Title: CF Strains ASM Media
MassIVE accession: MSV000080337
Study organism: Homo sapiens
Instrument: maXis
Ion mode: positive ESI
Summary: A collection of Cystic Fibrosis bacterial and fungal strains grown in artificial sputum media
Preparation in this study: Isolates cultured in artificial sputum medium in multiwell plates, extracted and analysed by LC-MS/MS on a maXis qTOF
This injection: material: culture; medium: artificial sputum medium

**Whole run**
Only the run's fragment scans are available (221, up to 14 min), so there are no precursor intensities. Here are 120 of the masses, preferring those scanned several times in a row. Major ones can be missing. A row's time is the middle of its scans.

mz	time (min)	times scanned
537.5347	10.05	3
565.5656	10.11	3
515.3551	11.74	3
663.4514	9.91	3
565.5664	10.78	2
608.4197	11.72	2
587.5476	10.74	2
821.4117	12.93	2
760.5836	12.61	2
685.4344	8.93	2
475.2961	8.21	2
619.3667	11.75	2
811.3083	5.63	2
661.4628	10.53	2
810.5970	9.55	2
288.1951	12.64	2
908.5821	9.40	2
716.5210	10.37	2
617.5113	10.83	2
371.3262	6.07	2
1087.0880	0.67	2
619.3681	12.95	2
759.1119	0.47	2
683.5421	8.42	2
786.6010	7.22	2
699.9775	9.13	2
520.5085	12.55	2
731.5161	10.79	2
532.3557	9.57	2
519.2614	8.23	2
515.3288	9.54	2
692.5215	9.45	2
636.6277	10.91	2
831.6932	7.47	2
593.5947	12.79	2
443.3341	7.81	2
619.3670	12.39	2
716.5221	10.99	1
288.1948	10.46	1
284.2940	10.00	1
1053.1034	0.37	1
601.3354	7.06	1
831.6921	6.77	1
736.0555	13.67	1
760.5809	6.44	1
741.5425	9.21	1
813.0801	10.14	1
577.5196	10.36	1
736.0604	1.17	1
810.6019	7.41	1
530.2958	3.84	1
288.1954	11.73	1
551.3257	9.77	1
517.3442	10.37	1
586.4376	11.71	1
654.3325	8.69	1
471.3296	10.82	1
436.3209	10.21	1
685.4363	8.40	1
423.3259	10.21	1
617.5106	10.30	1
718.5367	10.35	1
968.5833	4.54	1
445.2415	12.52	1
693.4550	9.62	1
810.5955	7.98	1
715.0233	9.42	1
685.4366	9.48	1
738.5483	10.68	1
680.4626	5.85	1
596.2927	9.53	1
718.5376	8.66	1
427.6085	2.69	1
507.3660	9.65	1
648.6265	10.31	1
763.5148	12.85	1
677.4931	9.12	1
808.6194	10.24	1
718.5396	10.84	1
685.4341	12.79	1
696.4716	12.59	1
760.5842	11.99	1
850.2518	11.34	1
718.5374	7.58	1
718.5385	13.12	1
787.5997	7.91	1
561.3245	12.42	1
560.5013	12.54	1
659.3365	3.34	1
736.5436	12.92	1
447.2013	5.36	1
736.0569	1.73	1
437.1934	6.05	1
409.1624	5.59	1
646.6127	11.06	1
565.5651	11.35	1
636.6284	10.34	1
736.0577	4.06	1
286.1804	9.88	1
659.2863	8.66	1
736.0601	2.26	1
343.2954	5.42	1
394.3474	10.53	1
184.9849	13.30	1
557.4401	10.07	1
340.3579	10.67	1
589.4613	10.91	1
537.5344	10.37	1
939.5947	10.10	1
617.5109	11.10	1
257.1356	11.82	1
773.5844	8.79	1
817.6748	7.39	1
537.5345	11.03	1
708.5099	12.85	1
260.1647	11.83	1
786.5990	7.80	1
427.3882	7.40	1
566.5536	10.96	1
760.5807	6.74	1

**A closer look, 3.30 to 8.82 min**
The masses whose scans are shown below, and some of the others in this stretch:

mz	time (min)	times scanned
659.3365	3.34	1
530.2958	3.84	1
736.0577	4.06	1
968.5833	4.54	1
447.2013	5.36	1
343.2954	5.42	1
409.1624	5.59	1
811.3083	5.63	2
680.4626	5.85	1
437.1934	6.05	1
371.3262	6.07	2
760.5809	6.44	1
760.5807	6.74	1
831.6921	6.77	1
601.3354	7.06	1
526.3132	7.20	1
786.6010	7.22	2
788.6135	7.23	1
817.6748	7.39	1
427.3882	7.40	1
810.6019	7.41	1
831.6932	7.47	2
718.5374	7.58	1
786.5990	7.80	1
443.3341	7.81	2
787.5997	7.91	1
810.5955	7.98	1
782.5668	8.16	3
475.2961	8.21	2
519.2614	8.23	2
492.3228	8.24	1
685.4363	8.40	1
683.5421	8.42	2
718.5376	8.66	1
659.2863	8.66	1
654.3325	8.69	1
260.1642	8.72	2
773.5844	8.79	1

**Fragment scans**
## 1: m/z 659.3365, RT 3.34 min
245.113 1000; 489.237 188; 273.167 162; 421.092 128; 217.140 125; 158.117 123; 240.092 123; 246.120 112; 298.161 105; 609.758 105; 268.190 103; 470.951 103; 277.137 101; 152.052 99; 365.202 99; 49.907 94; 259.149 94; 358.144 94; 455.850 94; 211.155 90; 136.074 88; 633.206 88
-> Tentative composition C27H47N8O11+. This spectrum alone may not be enough to confirm it. (p = 0.71).
Peak assignments:
- 421.092 C12H17N6O11+
- 273.167 C10H21N6O3+
- 246.120 C8H16N5O4+
- 217.140 C7H17N6O2+
- 211.155 C10H19N4O+
- 158.117 C8H16NO2+

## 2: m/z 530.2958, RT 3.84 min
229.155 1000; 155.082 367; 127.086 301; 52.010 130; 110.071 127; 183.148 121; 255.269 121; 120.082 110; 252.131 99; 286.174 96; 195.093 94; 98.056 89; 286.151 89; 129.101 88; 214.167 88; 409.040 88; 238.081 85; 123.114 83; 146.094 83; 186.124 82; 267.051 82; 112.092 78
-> Tentative composition C27H40N5O6+. (p = 0.58).
Peak assignments:
- 286.151 C11H20N5O4+
- 267.051 C13H7N4O3+
- 255.269 C17H35O+
- 252.131 C7H18N5O5+
- 238.081 C10H12N3O4+
- 229.155 C11H21N2O3+
- 214.167 C9H20N5O+
- 195.093 C13H11N2+
- 186.124 C8H16N3O2+
- 183.148 C10H19N2O+
- 155.082 C7H11N2O2+
- 110.071 C5H8N3+
Ranked candidates for C27H39N5O6 [M+H]+:
- CCC(C)C(NC(=O)C1CCCN1C(=O)C(Cc1ccccc1)NC(=O)C1CCCN1C(=O)CN)C(=O)O, p=0.20
- CC(C)CC(NC(=O)C1CCCN1C(=O)C(Cc1ccccc1)NC(=O)C1CCCN1C(=O)CN)C(=O)O, p=0.05
- CC=C(NC(=O)C(C)N)C(=O)NC(Cc1ccccc1)C(=O)N1CCCC1C(=O)NC(CC(C)C)C(=O)O (in silico), p=0.03
- none of these, p=0.72

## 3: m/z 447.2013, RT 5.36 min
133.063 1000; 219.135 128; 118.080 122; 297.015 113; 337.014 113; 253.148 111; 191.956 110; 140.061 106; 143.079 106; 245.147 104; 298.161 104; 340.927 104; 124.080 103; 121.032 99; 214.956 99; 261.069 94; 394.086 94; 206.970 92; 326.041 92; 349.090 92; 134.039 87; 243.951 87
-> Tentative composition C24H31O8+. This scan alone may not settle the call. Some main peaks are unassigned, so the spectrum may be mixed.

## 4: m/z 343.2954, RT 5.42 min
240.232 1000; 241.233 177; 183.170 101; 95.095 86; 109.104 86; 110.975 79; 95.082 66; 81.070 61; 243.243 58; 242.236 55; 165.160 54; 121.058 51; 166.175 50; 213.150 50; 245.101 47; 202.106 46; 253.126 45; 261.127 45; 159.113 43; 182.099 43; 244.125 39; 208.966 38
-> Composition C19H39N2O3+; not identified further. This scan alone may not settle the call. (p = 0.96).
Peak assignments:
- 243.243 C14H31N2O+
- 240.232 C15H30NO+
- 213.150 C12H21O3+
- 159.113 C7H15N2O2+
- 81.070 C6H9+

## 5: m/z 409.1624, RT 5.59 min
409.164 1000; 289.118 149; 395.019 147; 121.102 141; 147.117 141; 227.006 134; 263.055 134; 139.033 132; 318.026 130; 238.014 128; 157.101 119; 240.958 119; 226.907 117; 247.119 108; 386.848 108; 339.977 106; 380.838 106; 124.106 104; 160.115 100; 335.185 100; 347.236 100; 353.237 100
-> Tentative composition C22H26NaO6+.

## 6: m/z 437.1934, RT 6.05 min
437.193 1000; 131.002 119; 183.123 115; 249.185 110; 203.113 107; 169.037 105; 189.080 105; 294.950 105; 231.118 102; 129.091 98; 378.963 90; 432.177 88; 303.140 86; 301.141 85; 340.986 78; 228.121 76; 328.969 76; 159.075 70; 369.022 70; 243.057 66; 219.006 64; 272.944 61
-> Tentative composition C24H30NaO6+. This scan alone may not settle the call.

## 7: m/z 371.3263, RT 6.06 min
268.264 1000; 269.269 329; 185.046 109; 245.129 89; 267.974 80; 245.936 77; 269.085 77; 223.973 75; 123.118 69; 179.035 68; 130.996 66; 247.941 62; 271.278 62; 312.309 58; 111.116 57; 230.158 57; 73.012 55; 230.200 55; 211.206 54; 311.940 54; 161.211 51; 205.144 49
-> Tentative composition C21H43N2O3+. (p = 0.58).
Peak assignments:
- 268.264 C17H34NO+
- 211.206 C14H27O+
- 123.118 C9H15+
- 111.116 C8H15+

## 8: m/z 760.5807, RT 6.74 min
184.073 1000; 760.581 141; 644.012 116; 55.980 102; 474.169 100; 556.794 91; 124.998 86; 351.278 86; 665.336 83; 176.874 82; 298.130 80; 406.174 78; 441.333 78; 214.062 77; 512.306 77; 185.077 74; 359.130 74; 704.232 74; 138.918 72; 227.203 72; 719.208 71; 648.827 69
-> Likely the lipid PC 34:1 (C42H82NO8P, [M+H]+). (p = 0.90).
Peak assignments:
- 760.581 C42H83NO8P+ precursor
- 441.333 C22H50O6P+
- 214.062 C9H13NO3P+
- 184.073 C5H15NO4P+

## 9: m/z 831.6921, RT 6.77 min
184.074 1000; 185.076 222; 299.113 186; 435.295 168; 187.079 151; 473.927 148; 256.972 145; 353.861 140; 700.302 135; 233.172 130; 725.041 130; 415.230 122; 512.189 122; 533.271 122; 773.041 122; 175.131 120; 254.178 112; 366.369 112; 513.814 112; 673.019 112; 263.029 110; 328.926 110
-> Tentative composition C47H96N2O7P+. This scan alone may not settle the call.

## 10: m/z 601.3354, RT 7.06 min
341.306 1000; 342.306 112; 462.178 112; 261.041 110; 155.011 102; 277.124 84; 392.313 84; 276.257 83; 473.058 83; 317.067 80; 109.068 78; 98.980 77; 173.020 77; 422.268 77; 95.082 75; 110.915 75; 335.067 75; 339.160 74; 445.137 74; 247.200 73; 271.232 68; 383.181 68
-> Likely the lipid LPI 18:0 (C27H53O12P, [M+H]+). (p = 0.75).
Peak assignments:
- 383.181 C16H32O8P+
- 341.306 C21H41O3+
- 277.124 C19H17O2+
- 261.041 C13H9O6+
- 173.020 C3H10O6P+
- 155.011 C3H8O5P+

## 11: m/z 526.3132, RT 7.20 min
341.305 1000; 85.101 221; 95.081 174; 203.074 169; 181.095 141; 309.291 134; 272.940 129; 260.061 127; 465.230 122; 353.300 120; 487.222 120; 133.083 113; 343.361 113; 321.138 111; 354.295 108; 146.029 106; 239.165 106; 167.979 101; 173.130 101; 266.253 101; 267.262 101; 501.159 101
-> Tentatively the lipid LPS 18:0 (C24H48NO9P, [M+H]+). (p = 0.58).
Peak assignments:
- 341.305 C21H41O3+
- 239.165 C14H23O3+
- 85.101 C6H13+

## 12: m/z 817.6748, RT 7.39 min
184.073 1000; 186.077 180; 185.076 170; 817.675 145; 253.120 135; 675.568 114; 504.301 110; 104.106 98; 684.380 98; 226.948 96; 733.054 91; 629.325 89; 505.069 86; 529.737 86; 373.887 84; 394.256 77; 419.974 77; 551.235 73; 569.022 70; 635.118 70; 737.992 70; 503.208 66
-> Likely the lipid PC O-38:2 (C46H90NO7P, [M+NH4]+). This scan alone may not settle the call. (p = 0.70).
Peak assignments:
- 817.675 C46H94N2O7P+ precursor
- 675.568 C39H80O6P+
- 184.073 C5H15NO4P+
- 104.106 C5H14NO+

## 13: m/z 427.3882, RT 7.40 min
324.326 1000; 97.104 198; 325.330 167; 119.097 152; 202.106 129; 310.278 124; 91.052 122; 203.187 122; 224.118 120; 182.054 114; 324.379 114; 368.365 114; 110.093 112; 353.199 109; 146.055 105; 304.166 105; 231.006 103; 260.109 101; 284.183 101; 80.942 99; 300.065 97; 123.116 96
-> Composition C25H51N2O3+; not identified further. This scan alone may not settle the call. Some main peaks are unassigned, so the spectrum may be mixed.

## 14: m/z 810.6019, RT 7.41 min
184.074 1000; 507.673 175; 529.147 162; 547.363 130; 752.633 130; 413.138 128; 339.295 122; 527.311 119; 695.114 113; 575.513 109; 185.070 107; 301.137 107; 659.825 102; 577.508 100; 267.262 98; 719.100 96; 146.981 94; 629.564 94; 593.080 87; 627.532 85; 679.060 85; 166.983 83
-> Likely the lipid PC 38:4 (C46H84NO8P, [M+H]+). (p = 0.75).
Peak assignments:
- 627.532 C41H71O4+
- 575.513 C34H72O4P+
- 527.311 C28H48O7P+
- 184.074 C5H15NO4P+

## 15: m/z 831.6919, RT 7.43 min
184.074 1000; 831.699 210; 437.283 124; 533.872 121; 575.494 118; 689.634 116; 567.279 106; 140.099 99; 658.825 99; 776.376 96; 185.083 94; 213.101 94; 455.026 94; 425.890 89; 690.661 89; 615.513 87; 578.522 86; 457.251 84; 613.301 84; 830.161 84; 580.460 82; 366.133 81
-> Tentative composition C47H96N2O7P+.
Peak assignments:
- 831.699 C47H96N2O7P+ precursor
- 615.513 C36H72O5P+
- 575.494 C32H68N2O4P+
- 184.074 C5H15NO4P+

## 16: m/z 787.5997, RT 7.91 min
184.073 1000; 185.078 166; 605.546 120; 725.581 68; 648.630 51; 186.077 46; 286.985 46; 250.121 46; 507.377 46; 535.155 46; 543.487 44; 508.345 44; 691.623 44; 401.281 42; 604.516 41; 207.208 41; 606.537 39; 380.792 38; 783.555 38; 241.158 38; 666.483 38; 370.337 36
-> Tentative composition C43H84N2O8P+. (p = 0.75).
Peak assignments:
- 648.630 C42H82NO3+
- 184.073 C5H15NO4P+

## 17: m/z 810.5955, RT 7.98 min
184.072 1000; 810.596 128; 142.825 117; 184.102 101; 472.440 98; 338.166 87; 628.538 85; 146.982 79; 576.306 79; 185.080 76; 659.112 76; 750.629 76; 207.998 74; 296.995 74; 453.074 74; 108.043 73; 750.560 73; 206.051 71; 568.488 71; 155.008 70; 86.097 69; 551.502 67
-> C46H85NO8P+; most likely C46H84NO8P as [M+H]+. No structure assigned. (p = 0.75).
Peak assignments:
- 810.596 C46H85NO8P+ precursor
- 628.538 C37H75NO4P+
- 568.488 C34H67NO3P+
- 551.502 C35H67O4+
- 185.080 C9H13O4+
- 184.072 C5H15NO4P+
- 86.097 C5H12N+

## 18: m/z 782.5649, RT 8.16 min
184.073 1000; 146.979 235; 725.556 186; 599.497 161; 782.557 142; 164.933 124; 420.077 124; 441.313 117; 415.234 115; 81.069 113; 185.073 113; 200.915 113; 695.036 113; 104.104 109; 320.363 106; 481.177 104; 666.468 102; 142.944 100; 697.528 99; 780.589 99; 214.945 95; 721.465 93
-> Tentatively the lipid PC 36:4 (C44H80NO8P, [M+H]+). (p = 0.58).
Peak assignments:
- 666.468 C41H65NO4P+
- 441.313 C25H46O4P+
- 184.073 C5H15NO4P+
- 81.069 C6H9+

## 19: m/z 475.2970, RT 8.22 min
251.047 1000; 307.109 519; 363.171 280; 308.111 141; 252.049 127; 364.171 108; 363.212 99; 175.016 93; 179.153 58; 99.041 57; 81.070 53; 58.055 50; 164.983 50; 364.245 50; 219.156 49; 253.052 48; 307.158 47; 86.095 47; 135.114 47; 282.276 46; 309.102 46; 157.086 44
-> C28H44O4P+; most likely C28H43O4P as [M+H]+. No structure assigned. (p = 0.77).
Peak assignments:
- 363.171 C20H28O4P+
- 307.109 C16H20O4P+
- 251.047 C12H12O4P+
- 175.016 C6H8O4P+
- 81.070 C6H9+
Ranked candidates for C28H43O4P [M+H]+:
- CC(C)(C)CC(C)(C)c1ccc(OP(=O)(O)Oc2ccc(C(C)(C)CC(C)(C)C)cc2)cc1, p=0.29
- bis(4-tert-butylphenyl) 2-ethylhexyl phosphate, CCCCC(CC)COP(=O)(Oc1ccc(C(C)(C)C)cc1)Oc1ccc(C(C)(C)C)cc1, p=0.17
- bis(2,4-ditert-butylphenyl) hydrogen phosphate, CC(C)(C)c1ccc(OP(=O)(O)Oc2ccc(C(C)(C)C)cc2C(C)(C)C)c(C(C)(C)C)c1, p=0.03
- none of these, p=0.51

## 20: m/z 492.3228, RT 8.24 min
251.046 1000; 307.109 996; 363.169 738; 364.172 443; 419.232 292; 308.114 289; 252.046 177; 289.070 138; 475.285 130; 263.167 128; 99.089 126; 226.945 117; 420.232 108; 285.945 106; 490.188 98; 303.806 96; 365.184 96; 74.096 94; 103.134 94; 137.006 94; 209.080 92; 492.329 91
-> Elutes with scan 19, and the two masses fit one molecule, C28H43O4P, as [M+H]+ there and [M+NH4]+ here. Without that clue: Tentative composition C30H42N3O3+. This scan alone may not settle the call. (p = 0.75).
Peak assignments:
- 420.232 C25H30N3O3+ (C5H12 lost)
- 419.232 C26H31N2O3+ (C4H11N lost)
- 365.184 C22H25N2O3+
- 363.169 C22H23N2O3+
- 307.109 C18H15N2O3+
- 74.096 C4H12N+

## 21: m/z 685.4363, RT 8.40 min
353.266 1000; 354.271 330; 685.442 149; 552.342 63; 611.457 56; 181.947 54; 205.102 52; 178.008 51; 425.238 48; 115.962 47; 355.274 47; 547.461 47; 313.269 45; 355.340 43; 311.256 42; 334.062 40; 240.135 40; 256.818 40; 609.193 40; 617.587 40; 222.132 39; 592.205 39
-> Tentative composition C42H63NaO4P+. This ion alone may not settle the call.

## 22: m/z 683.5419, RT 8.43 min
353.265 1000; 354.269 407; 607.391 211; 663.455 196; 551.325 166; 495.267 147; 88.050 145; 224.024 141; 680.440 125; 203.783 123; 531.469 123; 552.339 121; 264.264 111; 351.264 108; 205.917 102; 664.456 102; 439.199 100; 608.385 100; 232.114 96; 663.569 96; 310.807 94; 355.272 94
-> Composition C38H76NaO8+; not identified further. This scan alone may not settle the call. Some main peaks are unassigned, so the spectrum may be mixed.

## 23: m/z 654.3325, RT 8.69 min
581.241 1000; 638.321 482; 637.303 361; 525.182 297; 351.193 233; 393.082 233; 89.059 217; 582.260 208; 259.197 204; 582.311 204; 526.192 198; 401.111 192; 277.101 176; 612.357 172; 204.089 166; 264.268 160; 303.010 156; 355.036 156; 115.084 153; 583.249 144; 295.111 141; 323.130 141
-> Tentative composition C33H54NO8P2+. This spectrum alone may not be enough to confirm it. (p = 0.59).
Peak assignments:
- 637.303 C33H51O8P2+ (NH3 lost)
- 582.311 C30H50NO6P2+ (C3H4O2 lost)
- 581.241 C29H43O8P2+ (C4H11N lost)
- 525.182 C25H35O8P2+
- 264.268 C18H34N+

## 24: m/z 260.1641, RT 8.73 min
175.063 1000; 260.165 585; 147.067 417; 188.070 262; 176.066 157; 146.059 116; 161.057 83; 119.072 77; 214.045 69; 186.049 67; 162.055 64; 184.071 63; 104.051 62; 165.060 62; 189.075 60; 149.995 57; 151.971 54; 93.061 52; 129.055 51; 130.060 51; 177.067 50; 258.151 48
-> Tentatively 2-heptyl-3-hydroxy-4(1H)-Quinolone, CCCCCCCc1nc2ccccc2c(O)c1O or a related isomer (C16H21NO2, [M+H]+). This scan alone may not settle the call. (p = 0.54).
Peak assignments:
- 260.165 C16H22NO2+ precursor
- 188.070 C11H10NO2+ (C5H12 lost)
- 162.055 C9H8NO2+ (C7H14 lost)
- 146.059 C9H8NO+
- 104.051 C7H6N+
Ranked candidates for C16H21NO2 [M+H]+:
- 2-heptyl-3-hydroxy-4(1H)-Quinolone, CCCCCCCc1nc2ccccc2c(O)c1O, p=0.38
- none of these, p=0.62

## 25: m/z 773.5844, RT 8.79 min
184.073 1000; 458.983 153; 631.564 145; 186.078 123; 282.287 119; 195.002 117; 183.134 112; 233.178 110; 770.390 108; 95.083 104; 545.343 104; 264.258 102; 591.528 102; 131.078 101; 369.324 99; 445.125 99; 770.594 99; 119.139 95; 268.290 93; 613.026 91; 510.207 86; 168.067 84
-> Tentatively the lipid PC 34:3 (C42H78NO8P, [M+NH4]+). This scan alone may not settle the call. (p = 0.63).
Peak assignments:
- 184.073 C5H15NO4P+
- 168.067 C8H10NO3+

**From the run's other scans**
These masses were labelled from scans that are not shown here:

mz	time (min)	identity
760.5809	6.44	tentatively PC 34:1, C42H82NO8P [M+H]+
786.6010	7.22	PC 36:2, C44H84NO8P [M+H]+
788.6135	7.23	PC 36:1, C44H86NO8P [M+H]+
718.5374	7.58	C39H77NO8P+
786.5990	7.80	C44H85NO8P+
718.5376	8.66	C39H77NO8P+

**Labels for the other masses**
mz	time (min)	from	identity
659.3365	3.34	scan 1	tentatively C27H47N8O11+
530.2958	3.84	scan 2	tentatively C27H40N5O6+
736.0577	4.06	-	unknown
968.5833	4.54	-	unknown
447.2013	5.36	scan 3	tentatively C24H31O8+ (the spectrum may be mixed)
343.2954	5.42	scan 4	probably C19H39N2O3+
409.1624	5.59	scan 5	tentatively C22H26NaO6+
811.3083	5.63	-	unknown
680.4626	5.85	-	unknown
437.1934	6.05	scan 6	tentatively C24H30NaO6+
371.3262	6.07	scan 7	tentatively C21H43N2O3+
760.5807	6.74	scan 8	likely PC 34:1, C42H82NO8P [M+H]+
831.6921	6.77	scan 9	tentatively C47H96N2O7P+
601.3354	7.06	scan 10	likely LPI 18:0, C27H53O12P [M+H]+
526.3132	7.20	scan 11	tentatively LPS 18:0, C24H48NO9P [M+H]+
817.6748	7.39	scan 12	likely PC O-38:2, C46H90NO7P [M+NH4]+
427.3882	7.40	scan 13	probably C25H51N2O3+ (the spectrum may be mixed)
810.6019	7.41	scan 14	likely PC 38:4, C46H84NO8P [M+H]+
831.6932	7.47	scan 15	tentatively C47H96N2O7P+
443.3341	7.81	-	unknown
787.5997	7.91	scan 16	tentatively C43H84N2O8P+
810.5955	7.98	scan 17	probably C46H84NO8P [M+H]+
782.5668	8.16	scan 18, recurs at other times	tentatively PC 36:4, C44H80NO8P [M+H]+ (perhaps background, or a peak's tail)
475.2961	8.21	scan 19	probably C28H43O4P [M+H]+
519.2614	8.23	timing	probably [M+2Na-H]+ of the molecule that gives 475.2961 (C28H43O4P)
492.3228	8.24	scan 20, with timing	tentatively C30H42N3O3+, though it may just be [M+NH4]+ of the molecule that gives 475.2961 (C28H43O4P)
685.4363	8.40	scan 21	tentatively C42H63NaO4P+
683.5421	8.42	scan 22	probably C38H76NaO8+ (the spectrum may be mixed)
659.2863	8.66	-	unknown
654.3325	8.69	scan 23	tentatively C33H54NO8P2+
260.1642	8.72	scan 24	tentatively 2-heptyl-3-hydroxy-4(1H)-Quinolone or an isomer, C16H21NO2 [M+H]+
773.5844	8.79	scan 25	tentatively PC 34:3, C42H78NO8P [M+NH4]+

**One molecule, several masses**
- At 8.21 min, 2 masses probably come from one molecule, C28H43O4P: 475.2961 [M+H]+ and 519.2614 [M+2Na-H]+.